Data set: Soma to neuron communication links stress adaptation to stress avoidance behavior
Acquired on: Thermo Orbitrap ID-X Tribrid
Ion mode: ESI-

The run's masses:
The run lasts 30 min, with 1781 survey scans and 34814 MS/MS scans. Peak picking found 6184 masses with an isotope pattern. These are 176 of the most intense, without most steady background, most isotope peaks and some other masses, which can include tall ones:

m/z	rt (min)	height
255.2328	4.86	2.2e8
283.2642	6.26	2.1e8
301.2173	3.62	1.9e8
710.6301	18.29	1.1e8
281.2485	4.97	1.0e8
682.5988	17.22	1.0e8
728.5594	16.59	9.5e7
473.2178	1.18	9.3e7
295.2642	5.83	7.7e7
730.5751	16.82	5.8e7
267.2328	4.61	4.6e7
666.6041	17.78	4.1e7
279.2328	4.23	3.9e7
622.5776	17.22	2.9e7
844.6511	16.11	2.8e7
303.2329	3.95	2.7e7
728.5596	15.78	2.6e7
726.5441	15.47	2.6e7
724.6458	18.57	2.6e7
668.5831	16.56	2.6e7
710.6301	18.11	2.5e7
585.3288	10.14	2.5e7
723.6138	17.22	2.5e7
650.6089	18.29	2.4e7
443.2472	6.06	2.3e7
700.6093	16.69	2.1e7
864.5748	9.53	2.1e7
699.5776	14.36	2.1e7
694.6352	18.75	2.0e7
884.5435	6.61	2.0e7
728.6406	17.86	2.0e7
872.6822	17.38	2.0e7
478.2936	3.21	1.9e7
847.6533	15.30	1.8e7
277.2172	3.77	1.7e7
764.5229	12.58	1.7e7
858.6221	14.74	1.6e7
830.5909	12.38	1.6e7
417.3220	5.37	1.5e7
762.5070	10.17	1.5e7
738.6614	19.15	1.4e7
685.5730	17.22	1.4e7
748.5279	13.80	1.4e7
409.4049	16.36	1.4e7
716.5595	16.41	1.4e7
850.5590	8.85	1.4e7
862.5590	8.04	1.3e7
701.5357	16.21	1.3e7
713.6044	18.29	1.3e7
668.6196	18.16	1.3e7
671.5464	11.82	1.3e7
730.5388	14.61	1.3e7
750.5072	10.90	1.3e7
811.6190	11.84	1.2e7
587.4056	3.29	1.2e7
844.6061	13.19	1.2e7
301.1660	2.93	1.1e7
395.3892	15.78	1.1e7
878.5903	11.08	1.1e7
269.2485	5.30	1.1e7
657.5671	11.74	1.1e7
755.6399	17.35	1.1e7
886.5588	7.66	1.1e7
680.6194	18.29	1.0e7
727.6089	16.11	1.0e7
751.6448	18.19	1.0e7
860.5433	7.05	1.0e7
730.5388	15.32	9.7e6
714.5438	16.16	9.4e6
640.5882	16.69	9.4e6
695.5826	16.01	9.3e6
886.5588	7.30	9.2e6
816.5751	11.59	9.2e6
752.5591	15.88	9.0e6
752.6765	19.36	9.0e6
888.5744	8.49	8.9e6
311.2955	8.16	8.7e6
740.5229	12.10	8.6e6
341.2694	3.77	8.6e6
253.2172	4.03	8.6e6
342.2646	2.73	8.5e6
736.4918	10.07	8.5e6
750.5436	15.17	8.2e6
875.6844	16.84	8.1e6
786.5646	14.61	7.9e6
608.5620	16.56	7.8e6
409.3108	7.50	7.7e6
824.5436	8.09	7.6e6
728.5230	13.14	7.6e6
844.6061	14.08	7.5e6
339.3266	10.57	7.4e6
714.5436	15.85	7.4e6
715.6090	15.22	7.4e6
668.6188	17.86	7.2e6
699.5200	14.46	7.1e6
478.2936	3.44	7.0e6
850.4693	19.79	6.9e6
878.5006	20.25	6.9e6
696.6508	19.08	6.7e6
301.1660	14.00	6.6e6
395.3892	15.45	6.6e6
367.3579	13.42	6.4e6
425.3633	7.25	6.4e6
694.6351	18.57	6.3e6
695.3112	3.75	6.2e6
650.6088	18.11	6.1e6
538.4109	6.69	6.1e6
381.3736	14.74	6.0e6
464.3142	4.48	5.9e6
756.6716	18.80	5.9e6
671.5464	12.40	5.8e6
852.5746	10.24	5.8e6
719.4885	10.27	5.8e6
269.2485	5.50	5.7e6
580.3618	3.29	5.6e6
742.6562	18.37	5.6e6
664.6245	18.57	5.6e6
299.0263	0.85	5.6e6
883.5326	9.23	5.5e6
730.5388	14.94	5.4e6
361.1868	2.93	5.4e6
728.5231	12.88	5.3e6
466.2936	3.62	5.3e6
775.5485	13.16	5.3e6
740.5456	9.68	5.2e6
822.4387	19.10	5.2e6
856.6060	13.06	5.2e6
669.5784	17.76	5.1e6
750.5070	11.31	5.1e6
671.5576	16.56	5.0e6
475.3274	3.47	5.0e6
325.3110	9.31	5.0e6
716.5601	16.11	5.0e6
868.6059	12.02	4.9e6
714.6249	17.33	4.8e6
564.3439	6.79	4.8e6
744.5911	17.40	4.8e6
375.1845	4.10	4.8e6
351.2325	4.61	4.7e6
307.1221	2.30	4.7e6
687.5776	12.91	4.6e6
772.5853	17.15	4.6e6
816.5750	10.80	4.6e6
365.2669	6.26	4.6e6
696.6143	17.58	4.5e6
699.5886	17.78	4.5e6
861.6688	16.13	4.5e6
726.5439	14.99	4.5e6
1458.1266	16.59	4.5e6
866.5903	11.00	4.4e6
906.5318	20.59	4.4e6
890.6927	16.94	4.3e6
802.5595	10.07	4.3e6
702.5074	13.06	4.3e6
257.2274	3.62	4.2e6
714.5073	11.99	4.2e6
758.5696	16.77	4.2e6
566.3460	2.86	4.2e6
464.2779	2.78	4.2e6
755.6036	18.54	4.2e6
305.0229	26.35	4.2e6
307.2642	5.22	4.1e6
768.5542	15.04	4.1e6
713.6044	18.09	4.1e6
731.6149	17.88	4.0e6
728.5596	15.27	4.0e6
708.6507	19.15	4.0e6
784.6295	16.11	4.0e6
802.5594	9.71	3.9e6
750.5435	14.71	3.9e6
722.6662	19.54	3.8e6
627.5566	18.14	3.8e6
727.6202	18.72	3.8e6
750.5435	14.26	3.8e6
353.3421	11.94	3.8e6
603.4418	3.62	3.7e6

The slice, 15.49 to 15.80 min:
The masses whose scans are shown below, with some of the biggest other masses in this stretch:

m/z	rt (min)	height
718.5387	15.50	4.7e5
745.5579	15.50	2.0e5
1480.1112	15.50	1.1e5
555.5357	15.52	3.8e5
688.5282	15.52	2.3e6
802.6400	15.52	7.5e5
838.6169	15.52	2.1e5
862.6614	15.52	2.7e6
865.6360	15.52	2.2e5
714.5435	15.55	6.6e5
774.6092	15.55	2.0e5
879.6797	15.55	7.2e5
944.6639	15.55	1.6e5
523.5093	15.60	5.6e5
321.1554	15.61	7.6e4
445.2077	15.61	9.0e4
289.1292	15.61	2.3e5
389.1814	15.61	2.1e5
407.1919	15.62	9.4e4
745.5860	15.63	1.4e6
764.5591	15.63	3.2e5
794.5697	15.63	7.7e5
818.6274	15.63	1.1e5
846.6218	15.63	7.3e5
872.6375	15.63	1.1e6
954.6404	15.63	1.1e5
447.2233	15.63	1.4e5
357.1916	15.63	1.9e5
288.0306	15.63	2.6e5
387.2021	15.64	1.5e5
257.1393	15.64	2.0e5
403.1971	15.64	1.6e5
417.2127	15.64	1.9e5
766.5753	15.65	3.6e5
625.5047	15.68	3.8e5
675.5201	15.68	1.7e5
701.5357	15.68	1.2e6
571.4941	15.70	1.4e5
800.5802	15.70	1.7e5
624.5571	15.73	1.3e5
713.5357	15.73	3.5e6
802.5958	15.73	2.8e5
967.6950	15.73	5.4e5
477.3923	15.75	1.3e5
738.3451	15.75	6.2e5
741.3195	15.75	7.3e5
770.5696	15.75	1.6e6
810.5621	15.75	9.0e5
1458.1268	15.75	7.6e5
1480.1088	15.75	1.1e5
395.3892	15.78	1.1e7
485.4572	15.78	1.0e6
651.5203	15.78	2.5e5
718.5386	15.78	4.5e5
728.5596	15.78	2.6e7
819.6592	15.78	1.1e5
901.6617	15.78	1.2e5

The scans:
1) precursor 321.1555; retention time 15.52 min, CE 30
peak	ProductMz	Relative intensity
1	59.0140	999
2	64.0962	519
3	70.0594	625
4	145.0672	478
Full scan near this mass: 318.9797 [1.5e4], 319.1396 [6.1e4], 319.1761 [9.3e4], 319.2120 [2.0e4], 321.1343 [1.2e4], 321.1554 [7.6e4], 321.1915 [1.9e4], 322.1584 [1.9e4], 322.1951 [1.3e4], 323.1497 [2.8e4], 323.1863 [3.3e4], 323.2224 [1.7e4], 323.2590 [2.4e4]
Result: The ion is C14H25O8-. This scan alone may not settle the call.

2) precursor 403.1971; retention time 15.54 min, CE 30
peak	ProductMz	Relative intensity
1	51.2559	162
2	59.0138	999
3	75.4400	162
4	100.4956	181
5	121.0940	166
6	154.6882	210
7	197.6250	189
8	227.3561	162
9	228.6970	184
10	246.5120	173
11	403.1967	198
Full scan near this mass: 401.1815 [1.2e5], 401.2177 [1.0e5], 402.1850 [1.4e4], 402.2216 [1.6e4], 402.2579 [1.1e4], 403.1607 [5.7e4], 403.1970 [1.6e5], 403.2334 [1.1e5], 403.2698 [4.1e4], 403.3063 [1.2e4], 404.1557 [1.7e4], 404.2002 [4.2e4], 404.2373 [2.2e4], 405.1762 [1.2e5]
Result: The ion is C19H31O9-. This scan alone may not settle the call. Some main peaks are unassigned, so the spectrum may be mixed. The spectrum may be mixed.

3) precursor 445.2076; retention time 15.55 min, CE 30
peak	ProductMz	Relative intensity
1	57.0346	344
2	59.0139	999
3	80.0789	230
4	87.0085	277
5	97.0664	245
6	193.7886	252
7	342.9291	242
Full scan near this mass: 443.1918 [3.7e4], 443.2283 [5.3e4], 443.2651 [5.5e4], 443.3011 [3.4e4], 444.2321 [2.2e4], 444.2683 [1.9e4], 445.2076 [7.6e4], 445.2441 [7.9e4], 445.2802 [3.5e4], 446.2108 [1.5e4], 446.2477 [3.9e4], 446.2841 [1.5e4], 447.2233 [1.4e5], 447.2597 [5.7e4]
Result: Ion formula probably C21H33O10-. The spectrum may be mixed.
Peaks: 57.0346 C3H5O- | 59.0139 C2H3O2- | 87.0085 C3H3O3- | 97.0664 C6H9O-

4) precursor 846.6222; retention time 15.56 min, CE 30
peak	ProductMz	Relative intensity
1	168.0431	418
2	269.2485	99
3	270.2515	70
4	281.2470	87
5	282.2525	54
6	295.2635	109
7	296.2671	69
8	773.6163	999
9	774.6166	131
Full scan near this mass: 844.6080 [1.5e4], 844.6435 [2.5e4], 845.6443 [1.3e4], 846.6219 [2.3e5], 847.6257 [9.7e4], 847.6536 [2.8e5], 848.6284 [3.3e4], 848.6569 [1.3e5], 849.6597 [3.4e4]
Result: The ion is C46H89NO10P-.

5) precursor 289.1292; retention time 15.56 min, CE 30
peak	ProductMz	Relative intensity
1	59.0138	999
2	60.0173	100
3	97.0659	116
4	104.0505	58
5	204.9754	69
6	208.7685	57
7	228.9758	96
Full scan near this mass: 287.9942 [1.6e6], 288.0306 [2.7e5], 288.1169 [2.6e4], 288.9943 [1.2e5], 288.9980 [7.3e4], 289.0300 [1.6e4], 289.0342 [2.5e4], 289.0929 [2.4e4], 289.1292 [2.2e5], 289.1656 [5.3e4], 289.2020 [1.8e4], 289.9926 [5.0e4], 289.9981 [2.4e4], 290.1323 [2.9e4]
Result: The ion is C13H21O7-. This scan alone may not settle the call. The spectrum may be mixed.
Peaks: 59.0138 C2H3O2- | 97.0659 C6H9O-

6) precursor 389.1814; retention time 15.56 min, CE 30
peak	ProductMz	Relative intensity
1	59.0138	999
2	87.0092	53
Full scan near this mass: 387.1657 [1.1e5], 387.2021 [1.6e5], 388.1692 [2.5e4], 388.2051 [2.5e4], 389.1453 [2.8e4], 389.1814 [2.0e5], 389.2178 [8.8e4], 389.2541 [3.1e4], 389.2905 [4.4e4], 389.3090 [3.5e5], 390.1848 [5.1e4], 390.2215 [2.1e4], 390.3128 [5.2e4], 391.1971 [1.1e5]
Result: Ion formula probably C18H29O9-. The spectrum may be mixed.
Peaks: 59.0138 C2H3O2- | 87.0092 C3H3O3-

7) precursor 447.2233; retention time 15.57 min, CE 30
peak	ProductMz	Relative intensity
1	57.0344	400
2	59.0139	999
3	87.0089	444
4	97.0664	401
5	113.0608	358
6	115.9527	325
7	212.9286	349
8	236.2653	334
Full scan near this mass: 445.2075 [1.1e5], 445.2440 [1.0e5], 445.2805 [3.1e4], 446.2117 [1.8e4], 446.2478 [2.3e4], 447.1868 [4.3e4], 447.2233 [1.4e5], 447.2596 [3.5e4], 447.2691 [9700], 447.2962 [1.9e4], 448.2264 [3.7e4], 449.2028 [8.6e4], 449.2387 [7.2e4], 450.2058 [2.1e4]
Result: Ion formula probably C21H35O10-.
Peaks: 57.0344 C3H5O- | 59.0139 C2H3O2- | 87.0089 C3H3O3- | 97.0664 C6H9O- | 113.0608 C6H9O2-

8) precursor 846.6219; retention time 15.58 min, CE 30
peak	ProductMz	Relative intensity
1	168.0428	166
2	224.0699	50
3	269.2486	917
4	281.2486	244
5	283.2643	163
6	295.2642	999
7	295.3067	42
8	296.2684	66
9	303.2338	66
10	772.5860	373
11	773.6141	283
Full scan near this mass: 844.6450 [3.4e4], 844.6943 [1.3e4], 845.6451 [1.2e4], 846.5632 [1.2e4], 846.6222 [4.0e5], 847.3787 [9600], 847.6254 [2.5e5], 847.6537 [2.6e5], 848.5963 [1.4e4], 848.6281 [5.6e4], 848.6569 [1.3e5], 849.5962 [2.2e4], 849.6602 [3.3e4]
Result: PC 17:0_19:1, C44H86NO8P, [M+CH3COO]-; phosphatidylcholine by its class-specific fragments.
Peaks: 168.0428 C4H11NO4P- | 224.0699 C7H15NO5P- | 269.2486 C17H33O2- | 281.2486 C18H33O2- | 283.2643 C18H35O2- | 295.2642 C19H35O2- | 303.2338 C20H31O2- | 772.5860 C43H83NO8P- (C3H6O2 lost)

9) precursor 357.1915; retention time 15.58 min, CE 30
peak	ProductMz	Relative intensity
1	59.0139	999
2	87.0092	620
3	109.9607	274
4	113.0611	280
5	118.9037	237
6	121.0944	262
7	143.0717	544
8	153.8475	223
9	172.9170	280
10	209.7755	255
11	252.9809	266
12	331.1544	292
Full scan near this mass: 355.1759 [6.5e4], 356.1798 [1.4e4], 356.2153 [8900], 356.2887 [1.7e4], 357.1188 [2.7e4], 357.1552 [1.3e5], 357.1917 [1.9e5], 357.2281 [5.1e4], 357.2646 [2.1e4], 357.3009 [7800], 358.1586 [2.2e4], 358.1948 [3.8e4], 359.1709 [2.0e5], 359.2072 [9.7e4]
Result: The ion is C18H29O7-.
Peaks: 59.0139 C2H3O2- | 87.0092 C3H3O3- | 113.0611 C6H9O2- | 143.0717 C7H11O3-

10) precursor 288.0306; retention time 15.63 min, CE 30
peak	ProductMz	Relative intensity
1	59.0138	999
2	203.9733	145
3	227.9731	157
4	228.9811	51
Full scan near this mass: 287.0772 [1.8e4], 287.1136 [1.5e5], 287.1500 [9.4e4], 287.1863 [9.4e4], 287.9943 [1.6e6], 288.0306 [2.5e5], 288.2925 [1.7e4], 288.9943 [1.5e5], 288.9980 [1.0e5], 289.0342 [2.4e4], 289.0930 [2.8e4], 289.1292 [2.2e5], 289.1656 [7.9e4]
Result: Tentative formulas, best first: C11H12Cl2N3O2-, score 0.63. Top candidate: [M-H]- of C11H13Cl2N3O2. Under C11H12Cl2N3O2-: fragment formulas: 227.9731 C8H4Cl2N3O-, 203.9733 C6H4Cl2N3O-, 59.0138 C2H3O2-. The spectrum may be mixed.

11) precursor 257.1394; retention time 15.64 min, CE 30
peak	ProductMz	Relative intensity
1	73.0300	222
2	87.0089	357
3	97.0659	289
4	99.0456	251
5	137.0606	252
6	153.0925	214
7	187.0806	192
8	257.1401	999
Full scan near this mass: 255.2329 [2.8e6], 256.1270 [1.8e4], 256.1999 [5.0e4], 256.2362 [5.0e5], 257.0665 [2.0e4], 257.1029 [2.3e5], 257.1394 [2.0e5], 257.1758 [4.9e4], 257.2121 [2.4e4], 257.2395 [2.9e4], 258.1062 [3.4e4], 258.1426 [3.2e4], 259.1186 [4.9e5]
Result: The ion is C13H21O5-.
Peaks: 73.0300 C3H5O2- | 87.0089 C3H3O3- | 97.0659 C6H9O- | 99.0456 C5H7O2- | 137.0606 C8H9O2- | 153.0925 C9H13O2- | 257.1401 precursor

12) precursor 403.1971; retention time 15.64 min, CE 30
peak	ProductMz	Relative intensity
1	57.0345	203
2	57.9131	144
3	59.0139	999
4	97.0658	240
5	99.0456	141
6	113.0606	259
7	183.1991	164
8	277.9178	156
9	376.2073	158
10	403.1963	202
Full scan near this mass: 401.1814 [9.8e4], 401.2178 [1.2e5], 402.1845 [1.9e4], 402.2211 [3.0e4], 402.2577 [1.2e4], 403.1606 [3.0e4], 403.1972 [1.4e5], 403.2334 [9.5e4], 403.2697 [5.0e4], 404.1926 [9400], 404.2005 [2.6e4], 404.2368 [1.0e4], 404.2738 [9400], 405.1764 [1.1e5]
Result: The ion is C19H31O9-.
Peaks: 57.0345 C3H5O- | 59.0139 C2H3O2- | 97.0658 C6H9O- | 99.0456 C5H7O2- | 113.0606 C6H9O2- | 403.1963 precursor

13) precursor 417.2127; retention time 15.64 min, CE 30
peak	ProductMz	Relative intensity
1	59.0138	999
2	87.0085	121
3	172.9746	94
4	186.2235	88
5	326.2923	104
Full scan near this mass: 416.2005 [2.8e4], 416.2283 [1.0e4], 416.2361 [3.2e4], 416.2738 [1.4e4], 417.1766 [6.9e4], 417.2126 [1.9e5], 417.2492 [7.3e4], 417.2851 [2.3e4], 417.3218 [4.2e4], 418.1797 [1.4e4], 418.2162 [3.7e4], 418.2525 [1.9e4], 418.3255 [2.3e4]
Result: The ion is C20H33O9-. This scan alone may not settle the call. The spectrum may be mixed.
Peaks: 59.0138 C2H3O2- | 87.0085 C3H3O3-

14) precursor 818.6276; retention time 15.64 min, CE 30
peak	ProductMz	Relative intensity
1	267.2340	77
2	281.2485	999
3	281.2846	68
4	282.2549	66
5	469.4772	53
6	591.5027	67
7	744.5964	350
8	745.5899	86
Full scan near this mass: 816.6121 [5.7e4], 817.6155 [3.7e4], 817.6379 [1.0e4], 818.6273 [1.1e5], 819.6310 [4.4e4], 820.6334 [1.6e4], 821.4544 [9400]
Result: The ion is C45H89NO9P-. Likely class: Glycerophospholipids.
Peaks: 281.2485 C18H33O2- | 281.2846 C19H37O- | 469.4772 C34H61-

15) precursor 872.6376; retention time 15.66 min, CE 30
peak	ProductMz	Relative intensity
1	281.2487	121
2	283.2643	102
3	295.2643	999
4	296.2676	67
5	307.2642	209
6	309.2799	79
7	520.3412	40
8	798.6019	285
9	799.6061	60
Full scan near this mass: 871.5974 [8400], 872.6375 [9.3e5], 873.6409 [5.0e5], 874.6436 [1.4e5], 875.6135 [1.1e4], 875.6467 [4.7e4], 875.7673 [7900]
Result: Lipid: PC 19:1_19:1 (C46H88NO8P, [M+CH3COO]-).
Peaks: 281.2487 C18H33O2- | 283.2643 C18H35O2- | 295.2643 C19H35O2- | 307.2642 C20H35O2- | 309.2799 C20H37O2- | 520.3412 C26H51NO7P- | 798.6019 C45H85NO8P- (C3H6O2 lost)

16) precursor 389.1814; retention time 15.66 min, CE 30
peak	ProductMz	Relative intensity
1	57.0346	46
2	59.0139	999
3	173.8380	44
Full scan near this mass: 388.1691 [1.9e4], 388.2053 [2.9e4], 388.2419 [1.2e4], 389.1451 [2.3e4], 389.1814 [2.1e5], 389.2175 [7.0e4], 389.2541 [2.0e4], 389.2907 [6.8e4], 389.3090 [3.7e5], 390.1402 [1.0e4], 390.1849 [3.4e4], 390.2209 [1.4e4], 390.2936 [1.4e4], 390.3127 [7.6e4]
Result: The ion is C18H29O9-.
Peaks: 57.0346 C3H5O- | 59.0139 C2H3O2-

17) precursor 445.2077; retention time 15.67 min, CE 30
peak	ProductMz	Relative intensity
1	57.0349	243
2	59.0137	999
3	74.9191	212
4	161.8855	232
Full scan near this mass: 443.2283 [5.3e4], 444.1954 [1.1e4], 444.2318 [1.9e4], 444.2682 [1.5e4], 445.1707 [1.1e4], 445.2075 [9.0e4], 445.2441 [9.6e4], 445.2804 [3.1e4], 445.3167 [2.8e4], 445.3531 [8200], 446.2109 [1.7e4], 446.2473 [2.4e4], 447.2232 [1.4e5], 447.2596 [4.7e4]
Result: The ion is C21H33O10-. This ion alone may not settle the call.
Peaks: 57.0349 C3H5O- | 59.0137 C2H3O2-

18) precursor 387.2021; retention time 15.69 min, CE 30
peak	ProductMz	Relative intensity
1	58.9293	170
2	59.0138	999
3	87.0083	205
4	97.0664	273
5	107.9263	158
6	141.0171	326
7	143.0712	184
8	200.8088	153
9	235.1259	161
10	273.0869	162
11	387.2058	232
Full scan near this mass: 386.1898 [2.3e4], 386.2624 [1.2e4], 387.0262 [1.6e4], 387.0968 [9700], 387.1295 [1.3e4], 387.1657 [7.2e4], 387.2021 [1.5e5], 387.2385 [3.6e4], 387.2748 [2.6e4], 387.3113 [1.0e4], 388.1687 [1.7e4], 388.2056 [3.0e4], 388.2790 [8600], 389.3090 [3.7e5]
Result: The ion is C19H31O8-. This scan alone may not settle the call. The spectrum may be mixed.
Peaks: 59.0138 C2H3O2- | 87.0083 C3H3O3- | 97.0664 C6H9O- | 143.0712 C7H11O3- | 387.2058 precursor

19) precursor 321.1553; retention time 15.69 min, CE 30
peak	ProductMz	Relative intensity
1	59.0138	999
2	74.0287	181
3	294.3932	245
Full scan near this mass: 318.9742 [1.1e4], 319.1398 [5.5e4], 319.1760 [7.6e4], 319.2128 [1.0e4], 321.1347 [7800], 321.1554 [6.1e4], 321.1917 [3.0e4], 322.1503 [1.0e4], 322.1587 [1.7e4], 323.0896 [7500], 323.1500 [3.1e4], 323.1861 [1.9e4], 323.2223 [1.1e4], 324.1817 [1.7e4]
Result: Ion formula probably C14H25O8-. This scan alone may not settle the call.
Peaks: 59.0138 C2H3O2-

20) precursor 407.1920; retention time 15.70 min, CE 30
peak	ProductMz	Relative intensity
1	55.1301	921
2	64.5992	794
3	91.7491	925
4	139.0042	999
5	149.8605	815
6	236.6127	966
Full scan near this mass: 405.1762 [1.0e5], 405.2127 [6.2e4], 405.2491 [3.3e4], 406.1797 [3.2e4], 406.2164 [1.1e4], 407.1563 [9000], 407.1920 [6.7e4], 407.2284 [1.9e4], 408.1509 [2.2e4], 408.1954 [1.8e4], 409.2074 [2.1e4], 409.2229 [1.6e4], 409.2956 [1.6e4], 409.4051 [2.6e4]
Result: The ion is C18H31O10-. This scan alone may not settle the call. Some main peaks are unassigned, so the spectrum may be mixed.

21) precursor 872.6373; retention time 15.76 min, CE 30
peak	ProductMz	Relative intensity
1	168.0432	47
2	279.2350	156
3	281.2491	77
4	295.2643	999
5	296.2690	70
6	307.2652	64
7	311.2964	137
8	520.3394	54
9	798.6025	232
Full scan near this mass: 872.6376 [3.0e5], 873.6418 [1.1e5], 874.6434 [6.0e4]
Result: phosphatidylcholine; PC 19:1_19:1; C46H88NO8P; [M+CH3COO]-. Double-bond positions are not determined.
Peaks: 168.0432 C4H11NO4P- | 281.2491 C18H33O2- | 295.2643 C19H35O2- | 307.2652 C20H35O2- | 311.2964 C20H39O2- | 520.3394 C26H51NO7P- | 798.6025 C45H85NO8P- (C3H6O2 lost)

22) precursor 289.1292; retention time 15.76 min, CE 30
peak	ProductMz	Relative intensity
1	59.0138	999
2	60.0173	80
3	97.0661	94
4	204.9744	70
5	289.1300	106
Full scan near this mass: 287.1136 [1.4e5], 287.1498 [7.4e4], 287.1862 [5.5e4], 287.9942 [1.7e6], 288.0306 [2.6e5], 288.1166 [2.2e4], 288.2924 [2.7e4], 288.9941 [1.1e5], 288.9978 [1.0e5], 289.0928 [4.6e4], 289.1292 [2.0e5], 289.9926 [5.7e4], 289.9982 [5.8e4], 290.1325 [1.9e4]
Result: The ion is C13H21O7-.
Peaks: 59.0138 C2H3O2- | 97.0661 C6H9O- | 289.1300 precursor

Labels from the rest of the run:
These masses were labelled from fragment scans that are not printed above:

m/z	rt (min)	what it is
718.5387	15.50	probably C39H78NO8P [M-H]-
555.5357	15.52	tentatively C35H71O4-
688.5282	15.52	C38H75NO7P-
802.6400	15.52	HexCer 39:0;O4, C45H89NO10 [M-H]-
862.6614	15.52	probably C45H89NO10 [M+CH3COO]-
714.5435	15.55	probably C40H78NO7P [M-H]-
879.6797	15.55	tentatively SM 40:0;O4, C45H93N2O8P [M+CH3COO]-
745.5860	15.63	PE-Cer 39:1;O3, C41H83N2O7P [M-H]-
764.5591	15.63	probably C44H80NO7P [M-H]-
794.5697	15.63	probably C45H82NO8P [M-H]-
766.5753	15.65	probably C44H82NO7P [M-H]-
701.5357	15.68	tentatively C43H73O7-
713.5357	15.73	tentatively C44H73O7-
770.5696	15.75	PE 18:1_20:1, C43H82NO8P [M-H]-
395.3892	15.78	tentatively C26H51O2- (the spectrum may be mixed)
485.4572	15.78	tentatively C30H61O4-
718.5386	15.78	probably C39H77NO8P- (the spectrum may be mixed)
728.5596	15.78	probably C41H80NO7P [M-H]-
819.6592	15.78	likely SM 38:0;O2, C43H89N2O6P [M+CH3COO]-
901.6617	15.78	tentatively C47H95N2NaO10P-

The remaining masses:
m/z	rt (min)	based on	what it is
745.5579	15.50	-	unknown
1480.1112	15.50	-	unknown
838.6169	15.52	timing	probably [M+Cl]- of the molecule that gives 802.6400 (HexCer 39:0;O4)
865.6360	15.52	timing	probably [M+NO3]- of the molecule that gives 802.6400 (HexCer 39:0;O4)
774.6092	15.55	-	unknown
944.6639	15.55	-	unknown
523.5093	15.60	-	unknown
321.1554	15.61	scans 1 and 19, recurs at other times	probably C14H25O8- (perhaps background, or a peak's tail)
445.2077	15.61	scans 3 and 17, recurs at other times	tentatively C21H33O10- (the spectrum may be mixed) (perhaps background, or a peak's tail)
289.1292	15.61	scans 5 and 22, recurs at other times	probably C13H21O7- (the spectrum may be mixed) (perhaps background, or a peak's tail)
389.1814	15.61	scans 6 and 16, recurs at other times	tentatively C18H29O9- (the spectrum may be mixed) (perhaps background, or a peak's tail)
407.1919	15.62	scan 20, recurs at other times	probably C18H31O10- (the spectrum may be mixed) (perhaps background, or a peak's tail)
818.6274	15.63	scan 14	C45H89NO9P-
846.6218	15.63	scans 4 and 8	PC 17:0_19:1, C44H86NO8P [M+CH3COO]-
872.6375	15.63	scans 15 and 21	PC 19:1_19:1, C46H88NO8P [M+CH3COO]-
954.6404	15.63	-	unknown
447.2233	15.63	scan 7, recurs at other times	tentatively C21H35O10- (perhaps background, or a peak's tail)
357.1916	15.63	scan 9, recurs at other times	C18H29O7- (perhaps background, or a peak's tail)
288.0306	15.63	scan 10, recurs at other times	unknown (perhaps background, or a peak's tail)
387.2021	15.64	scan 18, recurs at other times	probably C19H31O8- (the spectrum may be mixed) (perhaps background, or a peak's tail)
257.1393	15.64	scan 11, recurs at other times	C13H21O5- (perhaps background, or a peak's tail)
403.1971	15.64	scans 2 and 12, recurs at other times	probably C19H31O9- (the spectrum may be mixed) (perhaps background, or a peak's tail)
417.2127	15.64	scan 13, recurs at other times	probably C20H33O9- (the spectrum may be mixed) (perhaps background, or a peak's tail)
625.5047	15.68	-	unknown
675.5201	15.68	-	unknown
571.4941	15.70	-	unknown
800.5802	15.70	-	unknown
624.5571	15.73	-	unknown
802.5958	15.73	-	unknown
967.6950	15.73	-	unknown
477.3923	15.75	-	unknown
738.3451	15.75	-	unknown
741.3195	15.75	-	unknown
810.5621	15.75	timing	probably [M-H+CH3COONa]- of the molecule that gives 728.5596 (C41H80NO7P)
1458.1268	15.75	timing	probably [2M-H]- of the molecule that gives 728.5596 (C41H80NO7P)
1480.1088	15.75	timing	probably [2M+Na-2H]- of the molecule that gives 728.5596 (C41H80NO7P)
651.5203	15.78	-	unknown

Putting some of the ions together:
- At 15.52 min, 3 masses probably come from one molecule, HexCer 39:0;O4 (C45H89NO10): 802.6400 [M-H]-, 838.6169 [M+Cl]- and 865.6360 [M+NO3]-.
- At 15.78 min, 4 masses probably come from one molecule, C41H80NO7P: 728.5596 [M-H]-, 810.5621 [M-H+CH3COONa]-, 1458.1268 [2M-H]- and 1480.1088 [2M+Na-2H]-.